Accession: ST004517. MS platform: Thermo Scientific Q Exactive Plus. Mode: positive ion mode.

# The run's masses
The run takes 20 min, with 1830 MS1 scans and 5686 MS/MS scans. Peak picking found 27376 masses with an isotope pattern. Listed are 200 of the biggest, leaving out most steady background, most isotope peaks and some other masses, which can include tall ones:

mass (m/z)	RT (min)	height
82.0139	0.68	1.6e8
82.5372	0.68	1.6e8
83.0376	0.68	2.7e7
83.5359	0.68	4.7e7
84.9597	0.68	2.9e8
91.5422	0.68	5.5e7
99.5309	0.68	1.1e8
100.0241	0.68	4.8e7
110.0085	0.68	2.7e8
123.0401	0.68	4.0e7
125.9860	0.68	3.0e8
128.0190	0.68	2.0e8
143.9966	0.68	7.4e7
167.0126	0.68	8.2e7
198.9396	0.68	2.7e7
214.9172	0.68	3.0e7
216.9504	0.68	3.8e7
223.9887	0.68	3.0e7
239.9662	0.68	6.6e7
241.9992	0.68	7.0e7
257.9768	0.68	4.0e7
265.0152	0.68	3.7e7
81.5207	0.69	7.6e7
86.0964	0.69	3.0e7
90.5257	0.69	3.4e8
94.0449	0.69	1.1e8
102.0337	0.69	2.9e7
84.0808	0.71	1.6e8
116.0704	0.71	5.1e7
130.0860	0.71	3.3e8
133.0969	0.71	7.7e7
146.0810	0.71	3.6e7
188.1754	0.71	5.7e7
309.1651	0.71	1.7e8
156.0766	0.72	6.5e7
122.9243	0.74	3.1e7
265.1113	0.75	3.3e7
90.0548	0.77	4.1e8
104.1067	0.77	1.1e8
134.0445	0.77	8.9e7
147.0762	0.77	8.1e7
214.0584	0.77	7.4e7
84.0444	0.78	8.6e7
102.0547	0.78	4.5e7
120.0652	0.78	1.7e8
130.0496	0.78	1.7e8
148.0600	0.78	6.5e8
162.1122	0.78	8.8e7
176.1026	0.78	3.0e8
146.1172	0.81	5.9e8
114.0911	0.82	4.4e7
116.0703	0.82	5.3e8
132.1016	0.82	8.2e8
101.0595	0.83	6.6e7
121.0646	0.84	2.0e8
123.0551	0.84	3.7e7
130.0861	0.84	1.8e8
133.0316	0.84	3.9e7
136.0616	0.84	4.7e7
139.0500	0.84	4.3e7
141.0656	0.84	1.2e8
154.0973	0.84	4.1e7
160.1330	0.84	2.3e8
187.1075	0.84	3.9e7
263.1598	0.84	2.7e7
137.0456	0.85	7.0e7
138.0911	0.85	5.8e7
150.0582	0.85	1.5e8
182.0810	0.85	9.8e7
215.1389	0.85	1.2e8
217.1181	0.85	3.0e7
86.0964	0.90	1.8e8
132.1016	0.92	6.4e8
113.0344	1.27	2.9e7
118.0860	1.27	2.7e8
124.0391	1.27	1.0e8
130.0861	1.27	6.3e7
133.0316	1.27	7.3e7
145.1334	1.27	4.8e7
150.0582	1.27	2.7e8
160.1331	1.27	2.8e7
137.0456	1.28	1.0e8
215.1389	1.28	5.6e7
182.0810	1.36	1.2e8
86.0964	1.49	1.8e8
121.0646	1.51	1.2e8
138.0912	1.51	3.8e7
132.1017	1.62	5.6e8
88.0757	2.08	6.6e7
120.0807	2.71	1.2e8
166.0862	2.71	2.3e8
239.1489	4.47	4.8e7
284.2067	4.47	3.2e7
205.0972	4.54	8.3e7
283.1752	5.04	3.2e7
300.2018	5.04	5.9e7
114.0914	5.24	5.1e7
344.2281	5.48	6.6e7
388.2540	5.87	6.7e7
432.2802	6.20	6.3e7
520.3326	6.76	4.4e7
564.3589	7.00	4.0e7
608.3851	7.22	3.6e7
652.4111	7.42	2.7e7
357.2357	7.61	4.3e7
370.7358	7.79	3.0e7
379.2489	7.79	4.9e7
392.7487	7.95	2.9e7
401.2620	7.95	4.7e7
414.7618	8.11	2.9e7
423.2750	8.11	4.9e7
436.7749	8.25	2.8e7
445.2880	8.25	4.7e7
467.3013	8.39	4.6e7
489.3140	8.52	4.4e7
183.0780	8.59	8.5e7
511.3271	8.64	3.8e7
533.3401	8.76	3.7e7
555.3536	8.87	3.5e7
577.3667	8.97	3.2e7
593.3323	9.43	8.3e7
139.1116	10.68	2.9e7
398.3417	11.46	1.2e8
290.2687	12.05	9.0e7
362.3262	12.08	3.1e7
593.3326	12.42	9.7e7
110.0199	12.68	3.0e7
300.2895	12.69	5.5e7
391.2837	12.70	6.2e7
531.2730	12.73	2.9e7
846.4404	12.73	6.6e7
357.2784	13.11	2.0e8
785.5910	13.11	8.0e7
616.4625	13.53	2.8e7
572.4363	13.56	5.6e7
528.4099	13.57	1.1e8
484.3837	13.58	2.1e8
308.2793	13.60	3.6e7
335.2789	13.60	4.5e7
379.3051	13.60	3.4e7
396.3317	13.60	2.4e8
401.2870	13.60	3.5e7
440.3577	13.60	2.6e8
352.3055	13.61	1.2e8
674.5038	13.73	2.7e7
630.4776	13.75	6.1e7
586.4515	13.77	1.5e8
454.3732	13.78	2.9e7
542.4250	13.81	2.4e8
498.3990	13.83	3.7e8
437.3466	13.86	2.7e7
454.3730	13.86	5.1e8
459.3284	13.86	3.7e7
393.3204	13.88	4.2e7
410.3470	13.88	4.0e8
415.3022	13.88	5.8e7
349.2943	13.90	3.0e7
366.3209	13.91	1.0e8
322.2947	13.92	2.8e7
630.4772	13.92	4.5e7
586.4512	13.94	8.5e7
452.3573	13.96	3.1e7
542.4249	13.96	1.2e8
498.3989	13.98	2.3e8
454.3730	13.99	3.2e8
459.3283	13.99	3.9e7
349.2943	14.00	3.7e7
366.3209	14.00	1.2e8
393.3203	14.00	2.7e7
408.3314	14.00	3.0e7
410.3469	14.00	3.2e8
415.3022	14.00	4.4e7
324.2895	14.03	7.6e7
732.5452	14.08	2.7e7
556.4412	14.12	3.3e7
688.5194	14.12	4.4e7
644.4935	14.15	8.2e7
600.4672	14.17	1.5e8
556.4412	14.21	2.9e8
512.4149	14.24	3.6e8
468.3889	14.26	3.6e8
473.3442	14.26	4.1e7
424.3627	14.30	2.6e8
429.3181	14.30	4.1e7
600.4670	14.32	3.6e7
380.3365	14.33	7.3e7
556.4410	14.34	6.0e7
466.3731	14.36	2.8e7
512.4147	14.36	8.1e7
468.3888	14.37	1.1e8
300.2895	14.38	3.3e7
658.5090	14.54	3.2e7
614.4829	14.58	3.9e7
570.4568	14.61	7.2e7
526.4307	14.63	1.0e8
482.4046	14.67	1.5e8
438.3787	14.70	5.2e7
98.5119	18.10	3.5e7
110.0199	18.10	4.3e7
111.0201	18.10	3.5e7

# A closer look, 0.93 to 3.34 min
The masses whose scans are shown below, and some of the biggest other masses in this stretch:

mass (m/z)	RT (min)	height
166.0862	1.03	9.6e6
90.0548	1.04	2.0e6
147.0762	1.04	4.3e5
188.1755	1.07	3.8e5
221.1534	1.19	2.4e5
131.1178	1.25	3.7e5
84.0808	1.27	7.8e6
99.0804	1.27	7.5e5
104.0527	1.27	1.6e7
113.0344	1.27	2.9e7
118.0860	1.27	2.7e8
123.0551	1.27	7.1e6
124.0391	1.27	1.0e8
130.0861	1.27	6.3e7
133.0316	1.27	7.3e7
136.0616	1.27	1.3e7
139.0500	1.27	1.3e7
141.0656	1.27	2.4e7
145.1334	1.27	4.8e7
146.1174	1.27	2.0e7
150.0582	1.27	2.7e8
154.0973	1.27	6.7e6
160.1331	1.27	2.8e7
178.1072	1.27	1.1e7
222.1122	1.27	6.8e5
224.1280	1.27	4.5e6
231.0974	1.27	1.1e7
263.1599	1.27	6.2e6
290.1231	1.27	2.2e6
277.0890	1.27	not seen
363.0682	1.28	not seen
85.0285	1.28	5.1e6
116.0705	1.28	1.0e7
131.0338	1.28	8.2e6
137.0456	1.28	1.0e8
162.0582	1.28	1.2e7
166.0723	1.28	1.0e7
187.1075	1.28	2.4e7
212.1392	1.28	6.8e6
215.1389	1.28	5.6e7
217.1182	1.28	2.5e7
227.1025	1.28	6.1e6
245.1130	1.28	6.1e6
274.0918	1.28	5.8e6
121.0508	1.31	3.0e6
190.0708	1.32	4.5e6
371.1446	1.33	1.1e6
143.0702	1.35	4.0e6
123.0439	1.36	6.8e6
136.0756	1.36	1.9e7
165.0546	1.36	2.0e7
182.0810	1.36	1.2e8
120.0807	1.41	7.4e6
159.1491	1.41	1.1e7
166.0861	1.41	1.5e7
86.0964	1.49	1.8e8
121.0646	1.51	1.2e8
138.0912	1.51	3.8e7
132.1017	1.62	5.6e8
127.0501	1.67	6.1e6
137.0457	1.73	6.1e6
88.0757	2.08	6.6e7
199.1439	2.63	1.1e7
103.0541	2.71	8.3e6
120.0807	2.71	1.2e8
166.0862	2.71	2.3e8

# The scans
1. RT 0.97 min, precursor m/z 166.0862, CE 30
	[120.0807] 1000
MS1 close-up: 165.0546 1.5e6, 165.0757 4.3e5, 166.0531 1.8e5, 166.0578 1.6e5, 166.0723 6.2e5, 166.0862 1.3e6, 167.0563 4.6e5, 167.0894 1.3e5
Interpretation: Composition C9H12NO2+; not identified further.
Peak assignments: 120.0807 = C8H10N+

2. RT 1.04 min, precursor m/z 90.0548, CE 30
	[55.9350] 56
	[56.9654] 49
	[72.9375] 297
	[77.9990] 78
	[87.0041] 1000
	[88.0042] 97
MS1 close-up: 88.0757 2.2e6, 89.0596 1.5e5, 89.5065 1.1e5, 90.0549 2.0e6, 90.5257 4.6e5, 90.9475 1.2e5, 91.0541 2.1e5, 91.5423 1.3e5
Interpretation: Composition C3H8NO2+; not identified further. Much of the strong signal is not assigned to this ion.

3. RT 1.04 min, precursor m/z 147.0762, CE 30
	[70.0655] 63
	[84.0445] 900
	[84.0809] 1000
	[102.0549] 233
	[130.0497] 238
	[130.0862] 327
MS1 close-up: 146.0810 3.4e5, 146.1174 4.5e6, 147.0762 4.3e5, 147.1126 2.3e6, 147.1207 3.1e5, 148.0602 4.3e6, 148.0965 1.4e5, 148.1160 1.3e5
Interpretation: Composition C5H11N2O3+; not identified further. Likely class: Carboxylic acids and derivatives. The spectrum may be mixed.
Peak assignments: 70.0655 = C4H8N+; 84.0445 = C4H6NO+; 102.0549 = C4H8NO2+; 130.0497 = C5H8NO3+

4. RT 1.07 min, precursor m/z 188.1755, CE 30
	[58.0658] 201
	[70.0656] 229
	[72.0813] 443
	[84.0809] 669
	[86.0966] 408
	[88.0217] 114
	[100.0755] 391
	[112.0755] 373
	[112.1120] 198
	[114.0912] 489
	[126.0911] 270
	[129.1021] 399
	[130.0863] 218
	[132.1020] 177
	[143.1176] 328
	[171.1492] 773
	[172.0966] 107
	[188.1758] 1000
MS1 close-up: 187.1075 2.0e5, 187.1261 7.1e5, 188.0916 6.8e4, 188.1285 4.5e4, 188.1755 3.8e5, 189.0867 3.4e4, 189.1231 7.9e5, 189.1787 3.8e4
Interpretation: Tentative: N1-Acetylspermidine (C9H21N3O, [M+H]+), N(CCCNCCCCN)C(C)=O, or a close isomer.
Peak assignments: 58.0658 = C3H8N+; 70.0656 = C4H8N+; 72.0813 = C4H10N+; 84.0809 = C5H10N+; 86.0966 = C5H12N+; 100.0755 = C5H10NO+; 112.1120 = C7H14N+; 114.0912 = C6H12NO+; 129.1021 = C6H13N2O+; 143.1176 = C7H15N2O+; 171.1492 = C9H19N2O+; 188.1758 = C9H22N3O+ precursor

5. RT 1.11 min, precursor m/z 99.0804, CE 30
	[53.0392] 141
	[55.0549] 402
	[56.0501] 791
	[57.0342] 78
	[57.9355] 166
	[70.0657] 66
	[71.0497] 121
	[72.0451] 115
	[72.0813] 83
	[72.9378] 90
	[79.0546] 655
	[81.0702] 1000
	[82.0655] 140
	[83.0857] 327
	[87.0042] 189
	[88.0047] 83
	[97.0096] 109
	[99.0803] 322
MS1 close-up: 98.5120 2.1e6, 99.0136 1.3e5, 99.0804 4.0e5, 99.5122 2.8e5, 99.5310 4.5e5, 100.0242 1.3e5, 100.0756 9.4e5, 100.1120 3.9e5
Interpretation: Ion C6H11O+, likely [M+H]+ of C6H10O; structure open. The spectrum may be mixed.

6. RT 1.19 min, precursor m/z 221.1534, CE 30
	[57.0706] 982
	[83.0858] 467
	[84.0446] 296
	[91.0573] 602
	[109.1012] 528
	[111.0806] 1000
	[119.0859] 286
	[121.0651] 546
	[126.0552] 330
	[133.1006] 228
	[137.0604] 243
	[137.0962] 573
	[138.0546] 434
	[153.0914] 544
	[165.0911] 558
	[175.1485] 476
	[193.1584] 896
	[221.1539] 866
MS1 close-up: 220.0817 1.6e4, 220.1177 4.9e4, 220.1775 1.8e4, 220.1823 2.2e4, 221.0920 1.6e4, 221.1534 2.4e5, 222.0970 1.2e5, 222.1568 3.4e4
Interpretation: Composition C14H21O2+; not identified further.
Peak assignments: 57.0706 = C4H9+; 83.0858 = C6H11+; 109.1012 = C8H13+; 111.0806 = C7H11O+; 119.0859 = C9H11+; 121.0651 = C8H9O+; 137.0604 = C8H9O2+; 137.0962 = C9H13O+; 153.0914 = C9H13O2+; 165.0911 = C10H13O2+; 175.1485 = C13H19+; 193.1584 = C13H21O+; 221.1539 = C14H21O2+ precursor

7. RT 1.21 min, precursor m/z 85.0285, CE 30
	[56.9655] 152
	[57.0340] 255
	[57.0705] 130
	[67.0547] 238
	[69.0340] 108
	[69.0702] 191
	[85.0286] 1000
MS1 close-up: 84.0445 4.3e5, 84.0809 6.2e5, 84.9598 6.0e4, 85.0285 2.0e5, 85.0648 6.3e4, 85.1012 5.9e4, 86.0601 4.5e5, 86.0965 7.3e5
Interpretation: Ion C4H5O2+, likely [M+H]+ of C4H4O2; structure open. The spectrum may be mixed.

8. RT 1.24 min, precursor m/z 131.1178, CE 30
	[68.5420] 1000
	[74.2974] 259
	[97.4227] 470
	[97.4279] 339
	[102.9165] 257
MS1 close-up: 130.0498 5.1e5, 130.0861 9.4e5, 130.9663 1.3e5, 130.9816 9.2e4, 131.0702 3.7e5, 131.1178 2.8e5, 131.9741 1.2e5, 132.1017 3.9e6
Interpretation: Ion formula probably C6H15N2O+. A better scan would help confirm this. Much of the strong signal is not assigned to this ion. The spectrum may be mixed.

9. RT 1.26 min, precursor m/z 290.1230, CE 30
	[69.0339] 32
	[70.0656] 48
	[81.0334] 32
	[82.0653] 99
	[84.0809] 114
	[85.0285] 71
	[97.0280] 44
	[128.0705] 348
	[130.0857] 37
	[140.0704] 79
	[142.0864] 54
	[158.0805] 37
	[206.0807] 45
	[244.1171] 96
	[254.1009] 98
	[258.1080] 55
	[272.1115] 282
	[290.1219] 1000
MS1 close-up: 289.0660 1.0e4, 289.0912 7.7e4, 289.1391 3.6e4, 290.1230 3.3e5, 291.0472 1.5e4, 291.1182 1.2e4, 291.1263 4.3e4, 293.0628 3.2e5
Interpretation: Composition C12H20NO7+; not identified further.
Peak assignments: 69.0339 = C4H5O+; 70.0656 = C4H8N+; 81.0334 = C5H5O+; 82.0653 = C5H8N+; 84.0809 = C5H10N+; 85.0285 = C4H5O2+; 97.0280 = C5H5O2+; 128.0705 = C6H10NO2+; 130.0857 = C6H12NO2+; 140.0704 = C7H10NO2+; 142.0864 = C7H12NO2+; 158.0805 = C7H12NO3+; 206.0807 = C11H12NO3+; 244.1171 = C11H18NO5+; 290.1219 = C12H20NO7+ precursor

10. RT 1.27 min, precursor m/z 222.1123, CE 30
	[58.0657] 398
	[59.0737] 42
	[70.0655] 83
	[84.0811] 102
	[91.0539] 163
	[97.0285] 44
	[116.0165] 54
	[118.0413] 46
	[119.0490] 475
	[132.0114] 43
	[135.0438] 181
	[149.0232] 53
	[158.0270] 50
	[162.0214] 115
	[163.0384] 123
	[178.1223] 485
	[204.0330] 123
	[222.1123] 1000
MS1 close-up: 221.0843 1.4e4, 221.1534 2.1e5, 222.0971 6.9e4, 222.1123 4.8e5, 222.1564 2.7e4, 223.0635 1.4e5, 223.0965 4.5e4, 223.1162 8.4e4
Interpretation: Composition C12H16NO3+; not identified further.
Peak assignments: 58.0657 = C3H8N+; 70.0655 = C4H8N+; 84.0811 = C5H10N+; 91.0539 = C7H7+; 97.0285 = C5H5O2+; 119.0490 = C8H7O+; 135.0438 = C8H7O2+; 149.0232 = C8H5O3+; 163.0384 = C9H7O3+; 178.1223 = C11H16NO+; 222.1123 = C12H16NO3+ precursor

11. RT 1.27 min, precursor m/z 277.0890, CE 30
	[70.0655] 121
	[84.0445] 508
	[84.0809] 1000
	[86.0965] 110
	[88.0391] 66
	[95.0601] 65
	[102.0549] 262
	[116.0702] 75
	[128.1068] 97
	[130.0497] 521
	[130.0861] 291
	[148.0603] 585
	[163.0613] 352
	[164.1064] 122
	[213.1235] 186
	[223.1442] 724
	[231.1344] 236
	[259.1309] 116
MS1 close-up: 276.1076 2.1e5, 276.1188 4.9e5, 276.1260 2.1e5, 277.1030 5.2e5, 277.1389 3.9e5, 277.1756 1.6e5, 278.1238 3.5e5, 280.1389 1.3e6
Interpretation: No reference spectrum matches. No formula scored well. Low-mass fragments fit 130.0861 C6H12NO2+, 130.0497 C5H8NO3+, 116.0702 C5H10NO2+, 102.0549 C4H8NO2+, 95.0601 C5H7N2+, 88.0391 C3H6NO2+, 86.0965 C5H12N+, 84.0809 C5H10N+, 84.0445 C4H6NO+, 70.0655 C4H8N+. Commonly read as 84.0809 (lysine or pipecolate immonium), 84.0445 (glutamate or glutamine fragment), though other structures fit.

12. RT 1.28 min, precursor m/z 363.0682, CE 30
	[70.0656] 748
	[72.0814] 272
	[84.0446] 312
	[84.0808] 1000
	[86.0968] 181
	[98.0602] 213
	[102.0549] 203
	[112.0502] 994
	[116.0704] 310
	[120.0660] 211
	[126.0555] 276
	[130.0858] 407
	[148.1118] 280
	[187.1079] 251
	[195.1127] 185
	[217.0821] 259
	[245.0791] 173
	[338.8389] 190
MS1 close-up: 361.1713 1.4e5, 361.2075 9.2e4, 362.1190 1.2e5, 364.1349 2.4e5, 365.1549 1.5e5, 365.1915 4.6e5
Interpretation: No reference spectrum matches. No formula scored well. Low-mass fragments fit 148.1118 C10H14N+, 126.0555 C6H8NO2+, 120.0660 C4H10NO3+, 116.0704 C5H10NO2+, 112.0502 C4H6N3O+, 102.0549 C4H8NO2+, 98.0602 C5H8NO+, 86.0968 C5H12N+, 84.0808 C5H10N+, 84.0446 C4H6NO+, 72.0814 C4H10N+, 70.0656 C4H8N+. Commonly read as 86.0968 (leucine or isoleucine immonium), 84.0808 (lysine or pipecolate immonium), 84.0446 (glutamate or glutamine fragment), though other structures fit.

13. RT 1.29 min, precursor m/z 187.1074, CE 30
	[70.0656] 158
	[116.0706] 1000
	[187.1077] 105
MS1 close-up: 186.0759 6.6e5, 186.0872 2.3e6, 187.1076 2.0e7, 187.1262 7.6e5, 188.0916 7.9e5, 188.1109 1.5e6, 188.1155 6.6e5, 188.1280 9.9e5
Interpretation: Composition C8H15N2O3+; not identified further.
Peak assignments: 70.0656 = C4H8N+; 116.0706 = C5H10NO2+; 187.1077 = C8H15N2O3+ precursor

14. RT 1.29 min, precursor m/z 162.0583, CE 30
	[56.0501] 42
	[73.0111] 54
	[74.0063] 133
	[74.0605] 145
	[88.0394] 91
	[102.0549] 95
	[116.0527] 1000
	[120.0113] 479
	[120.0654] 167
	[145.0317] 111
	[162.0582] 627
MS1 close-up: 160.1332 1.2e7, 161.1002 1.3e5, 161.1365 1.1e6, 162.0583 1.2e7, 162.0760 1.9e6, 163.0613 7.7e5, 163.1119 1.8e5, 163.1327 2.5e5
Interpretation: [M+H]+ of C6H11NO2S; best candidate, uncertain: S-allyl-L-cysteine, C=CCSCC(N)C(=O)O. Likely class: Carboxylic acids and derivatives.
Possible structures for C6H11NO2S [M+H]+ (probability): 57% S-allyl-L-cysteine, C=CCSCC(N)C(=O)O; 5% 6-methylthiomorpholine-3-carboxylic acid, CC1CNC(C(=O)O)CS1; 3% 5-methylthiomorpholine-3-carboxylic acid, CC1CSCC(C(=O)O)N1; 35% none of these
Peak assignments: 56.0501 = C3H6N+; 73.0111 = C3H5S+; 74.0063 = C2H4NS+; 74.0605 = C3H8NO+; 88.0394 = C3H6NO2+; 102.0549 = C4H8NO2+; 116.0527 = C5H10NS+; 120.0113 = C3H6NO2S+; 145.0317 = C6H9O2S+; 162.0582 = C6H12NO2S+ precursor

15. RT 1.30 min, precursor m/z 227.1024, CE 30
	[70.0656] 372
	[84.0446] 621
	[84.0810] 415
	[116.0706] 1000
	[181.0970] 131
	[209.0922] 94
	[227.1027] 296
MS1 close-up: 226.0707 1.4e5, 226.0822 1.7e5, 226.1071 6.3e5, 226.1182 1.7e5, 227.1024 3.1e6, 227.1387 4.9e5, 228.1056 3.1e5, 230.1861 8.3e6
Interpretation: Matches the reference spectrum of PyroGlu-Pro. Formula C10H14N2O4, ion [M+H]+, structure O=C1CCC(C(=O)N2CCCC2C(=O)O)N1.
Peak assignments: 70.0656 = C4H8N+ pyrrolinium (proline/pyrrolidine immonium); 84.0446 = C4H6NO+; 84.0810 = C5H10N+; 116.0706 = C5H10NO2+; 181.0970 = C9H13N2O2+; 209.0922 = C10H13N2O3+; 227.1027 = C10H15N2O4+ precursor

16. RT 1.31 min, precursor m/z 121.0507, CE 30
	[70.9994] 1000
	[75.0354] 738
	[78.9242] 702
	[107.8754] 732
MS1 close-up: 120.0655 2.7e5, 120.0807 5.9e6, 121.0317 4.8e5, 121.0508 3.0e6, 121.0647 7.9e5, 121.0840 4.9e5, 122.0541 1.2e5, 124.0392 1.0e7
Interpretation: Ion formula probably C5H5N4+. Much of the strong signal is not assigned to this ion.

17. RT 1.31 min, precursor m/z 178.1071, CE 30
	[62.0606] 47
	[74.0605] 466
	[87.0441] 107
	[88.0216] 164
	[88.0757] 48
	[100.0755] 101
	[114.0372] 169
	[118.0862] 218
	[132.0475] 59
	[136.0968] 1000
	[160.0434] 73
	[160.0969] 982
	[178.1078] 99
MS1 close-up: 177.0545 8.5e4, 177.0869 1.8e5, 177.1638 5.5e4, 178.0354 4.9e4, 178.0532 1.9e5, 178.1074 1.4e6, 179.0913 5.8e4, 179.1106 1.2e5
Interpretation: Ion C7H16NO4+, likely [M+H]+ of C7H15NO4; structure open.
Possible structures for C7H15NO4 [M+H]+ (probability): 23% CC(=O)N(CCO)CC(O)CO (in silico); 77% none of these
Peak assignments: 62.0606 = C2H8NO+; 74.0605 = C3H8NO+; 87.0441 = C4H7O2+; 88.0757 = C4H10NO+; 100.0755 = C5H10NO+; 118.0862 = C5H12NO2+; 136.0968 = C5H14NO3+; 160.0969 = C7H14NO3+; 178.1078 = C7H16NO4+ precursor

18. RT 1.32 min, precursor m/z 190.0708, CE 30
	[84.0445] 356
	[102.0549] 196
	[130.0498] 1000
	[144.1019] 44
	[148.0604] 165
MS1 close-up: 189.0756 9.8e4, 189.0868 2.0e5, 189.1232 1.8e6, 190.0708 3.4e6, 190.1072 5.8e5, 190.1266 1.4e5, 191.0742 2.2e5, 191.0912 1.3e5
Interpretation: Level 2: N-acetyl-dl-glutamic acid | C7H11NO5 | [M+H]+ | CC(=O)NC(CCC(=O)O)C(=O)O.
Peak assignments: 84.0445 = C4H6NO+; 102.0549 = C4H8NO2+; 130.0498 = C5H8NO3+; 148.0604 = C5H10NO4+

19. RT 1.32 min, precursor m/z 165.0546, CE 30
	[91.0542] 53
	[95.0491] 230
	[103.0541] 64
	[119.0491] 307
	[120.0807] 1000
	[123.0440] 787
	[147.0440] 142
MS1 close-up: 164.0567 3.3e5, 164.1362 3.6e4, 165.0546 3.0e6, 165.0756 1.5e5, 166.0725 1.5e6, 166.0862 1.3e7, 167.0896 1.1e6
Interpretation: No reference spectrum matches. No formula scored well. Mass differences fit H2O to 147.0440, C2H2O to 123.0440, CH2O2 to 119.0491. Low-mass fragments fit 123.0440 C7H7O2+, 103.0541 C8H7+, 95.0491 C6H7O+, 91.0542 C7H7+.

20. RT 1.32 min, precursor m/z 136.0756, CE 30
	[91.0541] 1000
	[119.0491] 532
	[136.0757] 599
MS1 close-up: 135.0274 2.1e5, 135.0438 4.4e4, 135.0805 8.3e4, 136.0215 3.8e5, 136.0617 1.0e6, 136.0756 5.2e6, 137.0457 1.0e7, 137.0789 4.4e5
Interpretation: Composition C8H10NO+; not identified further.
Peak assignments: 91.0541 = C7H7+; 119.0491 = C8H7O+; 136.0757 = C8H10NO+ precursor

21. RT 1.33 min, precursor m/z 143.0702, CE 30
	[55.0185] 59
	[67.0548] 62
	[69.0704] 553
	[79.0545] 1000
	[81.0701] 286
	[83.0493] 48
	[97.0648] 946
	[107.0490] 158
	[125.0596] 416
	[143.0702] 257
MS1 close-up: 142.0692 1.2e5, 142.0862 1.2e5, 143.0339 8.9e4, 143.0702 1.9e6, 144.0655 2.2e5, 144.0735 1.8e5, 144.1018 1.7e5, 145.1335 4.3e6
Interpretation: Composition C7H11O3+; not identified further.
Peak assignments: 55.0185 = C3H3O+; 67.0548 = C5H7+; 69.0704 = C5H9+; 79.0545 = C6H7+; 81.0701 = C6H9+; 83.0493 = C5H7O+; 97.0648 = C6H9O+; 107.0490 = C7H7O+; 125.0596 = C7H9O2+; 143.0702 = C7H11O3+ precursor

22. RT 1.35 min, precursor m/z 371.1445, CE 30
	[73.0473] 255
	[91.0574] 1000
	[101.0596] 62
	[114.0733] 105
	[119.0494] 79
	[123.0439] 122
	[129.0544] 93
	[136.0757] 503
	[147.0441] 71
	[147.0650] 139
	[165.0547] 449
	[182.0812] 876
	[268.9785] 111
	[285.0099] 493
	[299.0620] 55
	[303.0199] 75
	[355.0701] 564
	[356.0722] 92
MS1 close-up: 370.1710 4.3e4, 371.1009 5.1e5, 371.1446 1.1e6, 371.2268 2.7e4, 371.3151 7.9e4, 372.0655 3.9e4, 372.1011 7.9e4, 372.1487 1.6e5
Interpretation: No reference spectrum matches. No formula scored well. Low-mass fragments fit 136.0757 C8H10NO+, 129.0544 C6H9O3+, 123.0439 C7H7O2+, 101.0596 C5H9O2+. Commonly read as 136.0757 (tyrosine immonium), though other structures fit.

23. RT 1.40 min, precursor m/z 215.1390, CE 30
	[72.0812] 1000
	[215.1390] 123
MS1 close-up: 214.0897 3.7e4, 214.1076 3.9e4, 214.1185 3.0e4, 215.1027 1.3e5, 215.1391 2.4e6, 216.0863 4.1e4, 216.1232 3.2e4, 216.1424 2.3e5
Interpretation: Ion C10H19N2O3+, likely [M+H]+ of C10H18N2O3; structure open.
Peak assignments: 72.0812 = C4H10N+; 215.1390 = C10H19N2O3+ precursor

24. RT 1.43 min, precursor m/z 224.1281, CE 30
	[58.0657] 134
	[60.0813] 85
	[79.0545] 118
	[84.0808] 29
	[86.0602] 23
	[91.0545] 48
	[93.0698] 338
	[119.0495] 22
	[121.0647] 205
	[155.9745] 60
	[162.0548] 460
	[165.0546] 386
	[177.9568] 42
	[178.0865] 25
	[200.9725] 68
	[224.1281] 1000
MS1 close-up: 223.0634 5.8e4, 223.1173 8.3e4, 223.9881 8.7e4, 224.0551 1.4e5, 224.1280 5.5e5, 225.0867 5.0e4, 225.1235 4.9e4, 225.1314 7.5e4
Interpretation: Composition C12H18NO3+; not identified further.
Peak assignments: 58.0657 = C3H8N+; 60.0813 = C3H10N+; 79.0545 = C6H7+; 84.0808 = C5H10N+; 86.0602 = C4H8NO+; 91.0545 = C7H7+; 93.0698 = C7H9+; 119.0495 = C8H7O+; 121.0647 = C8H9O+; 162.0548 = C9H8NO2+; 165.0546 = C9H9O3+; 178.0865 = C10H12NO2+; 224.1281 = C12H18NO3+ precursor

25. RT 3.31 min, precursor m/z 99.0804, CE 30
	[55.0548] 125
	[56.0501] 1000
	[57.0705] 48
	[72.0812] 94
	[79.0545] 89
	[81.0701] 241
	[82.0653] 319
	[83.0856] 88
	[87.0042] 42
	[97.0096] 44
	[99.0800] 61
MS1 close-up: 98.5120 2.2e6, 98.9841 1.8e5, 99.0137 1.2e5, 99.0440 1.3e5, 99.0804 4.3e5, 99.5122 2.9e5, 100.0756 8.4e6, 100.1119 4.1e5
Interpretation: Ion C6H11O+, likely [M+H]+ of C6H10O; structure open. Much of the strong signal is not assigned to this ion. The spectrum may be mixed.

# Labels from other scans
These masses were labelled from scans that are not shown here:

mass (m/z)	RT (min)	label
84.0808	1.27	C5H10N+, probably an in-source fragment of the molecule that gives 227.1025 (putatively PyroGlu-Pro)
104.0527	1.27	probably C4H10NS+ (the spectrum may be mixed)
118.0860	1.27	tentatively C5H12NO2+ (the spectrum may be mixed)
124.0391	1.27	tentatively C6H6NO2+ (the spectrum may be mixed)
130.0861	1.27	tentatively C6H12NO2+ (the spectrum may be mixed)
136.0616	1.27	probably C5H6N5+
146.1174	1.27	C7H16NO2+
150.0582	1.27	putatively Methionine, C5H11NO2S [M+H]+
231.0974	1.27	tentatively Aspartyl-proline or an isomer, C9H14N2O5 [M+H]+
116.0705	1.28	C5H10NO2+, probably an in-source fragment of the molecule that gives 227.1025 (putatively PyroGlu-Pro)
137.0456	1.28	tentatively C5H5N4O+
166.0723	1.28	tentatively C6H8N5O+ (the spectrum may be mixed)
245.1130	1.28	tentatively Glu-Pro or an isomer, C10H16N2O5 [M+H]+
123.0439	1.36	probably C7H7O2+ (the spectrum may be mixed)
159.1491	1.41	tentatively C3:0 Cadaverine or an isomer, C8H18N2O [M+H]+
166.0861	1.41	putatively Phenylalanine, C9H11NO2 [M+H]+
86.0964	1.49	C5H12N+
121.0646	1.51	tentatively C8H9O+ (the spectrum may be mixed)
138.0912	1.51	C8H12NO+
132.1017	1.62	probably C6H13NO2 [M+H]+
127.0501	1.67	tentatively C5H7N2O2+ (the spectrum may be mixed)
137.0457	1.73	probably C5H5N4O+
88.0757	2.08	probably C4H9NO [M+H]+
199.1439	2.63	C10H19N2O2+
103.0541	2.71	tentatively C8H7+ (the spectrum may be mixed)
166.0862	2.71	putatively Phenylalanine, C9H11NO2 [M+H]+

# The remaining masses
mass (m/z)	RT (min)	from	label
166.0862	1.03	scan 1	C9H12NO2+
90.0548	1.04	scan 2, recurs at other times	probably C3H8NO2+ (the spectrum may be mixed) (perhaps background, or a peak's tail)
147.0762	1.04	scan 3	C5H11N2O3+ (the spectrum may be mixed)
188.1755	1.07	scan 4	tentatively N1-Acetylspermidine or an isomer, C9H21N3O [M+H]+
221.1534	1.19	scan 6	C14H21O2+
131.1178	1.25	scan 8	tentatively C6H15N2O+ (the spectrum may be mixed)
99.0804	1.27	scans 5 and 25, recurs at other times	probably C6H10O [M+H]+ (the spectrum may be mixed) (perhaps background, or a peak's tail)
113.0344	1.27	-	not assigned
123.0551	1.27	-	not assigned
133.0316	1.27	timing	probably [M+H-NH3]+ of the molecule that gives 150.0582 (putatively Methionine)
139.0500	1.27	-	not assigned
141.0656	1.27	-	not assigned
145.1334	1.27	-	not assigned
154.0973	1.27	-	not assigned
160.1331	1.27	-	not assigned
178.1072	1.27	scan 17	probably C7H15NO4 [M+H]+
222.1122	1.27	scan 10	C12H16NO3+
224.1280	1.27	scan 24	C12H18NO3+
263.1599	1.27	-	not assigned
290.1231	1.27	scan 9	C12H20NO7+
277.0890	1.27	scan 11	not assigned
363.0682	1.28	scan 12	not assigned
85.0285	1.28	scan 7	probably C4H4O2 [M+H]+ (the spectrum may be mixed)
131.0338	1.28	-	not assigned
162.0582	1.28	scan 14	tentatively S-allyl-L-cysteine, C6H11NO2S [M+H]+
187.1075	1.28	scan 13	C8H15N2O3+
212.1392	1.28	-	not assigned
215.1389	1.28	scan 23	probably C10H18N2O3 [M+H]+
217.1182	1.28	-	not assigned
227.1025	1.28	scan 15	putatively PyroGlu-Pro, C10H14N2O4 [M+H]+
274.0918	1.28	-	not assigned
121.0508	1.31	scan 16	tentatively C5H5N4+ (the spectrum may be mixed)
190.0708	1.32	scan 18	putatively N-acetyl-dl-glutamic acid, C7H11NO5 [M+H]+
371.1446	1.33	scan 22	not assigned
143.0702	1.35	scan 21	C7H11O3+
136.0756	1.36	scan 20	C8H10NO+
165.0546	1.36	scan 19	not assigned
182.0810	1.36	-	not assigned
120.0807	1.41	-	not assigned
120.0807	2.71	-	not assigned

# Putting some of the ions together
- At 1.27 min, 2 masses probably come from one molecule, putatively Methionine (C5H11NO2S): 150.0582 [M+H]+ and 133.0316 [M+H-NH3]+.
- At 1.28 min, 3 masses probably come from one molecule, putatively PyroGlu-Pro (C10H14N2O4): 227.1025 [M+H]+, 84.0808 fragment and 116.0705 fragment.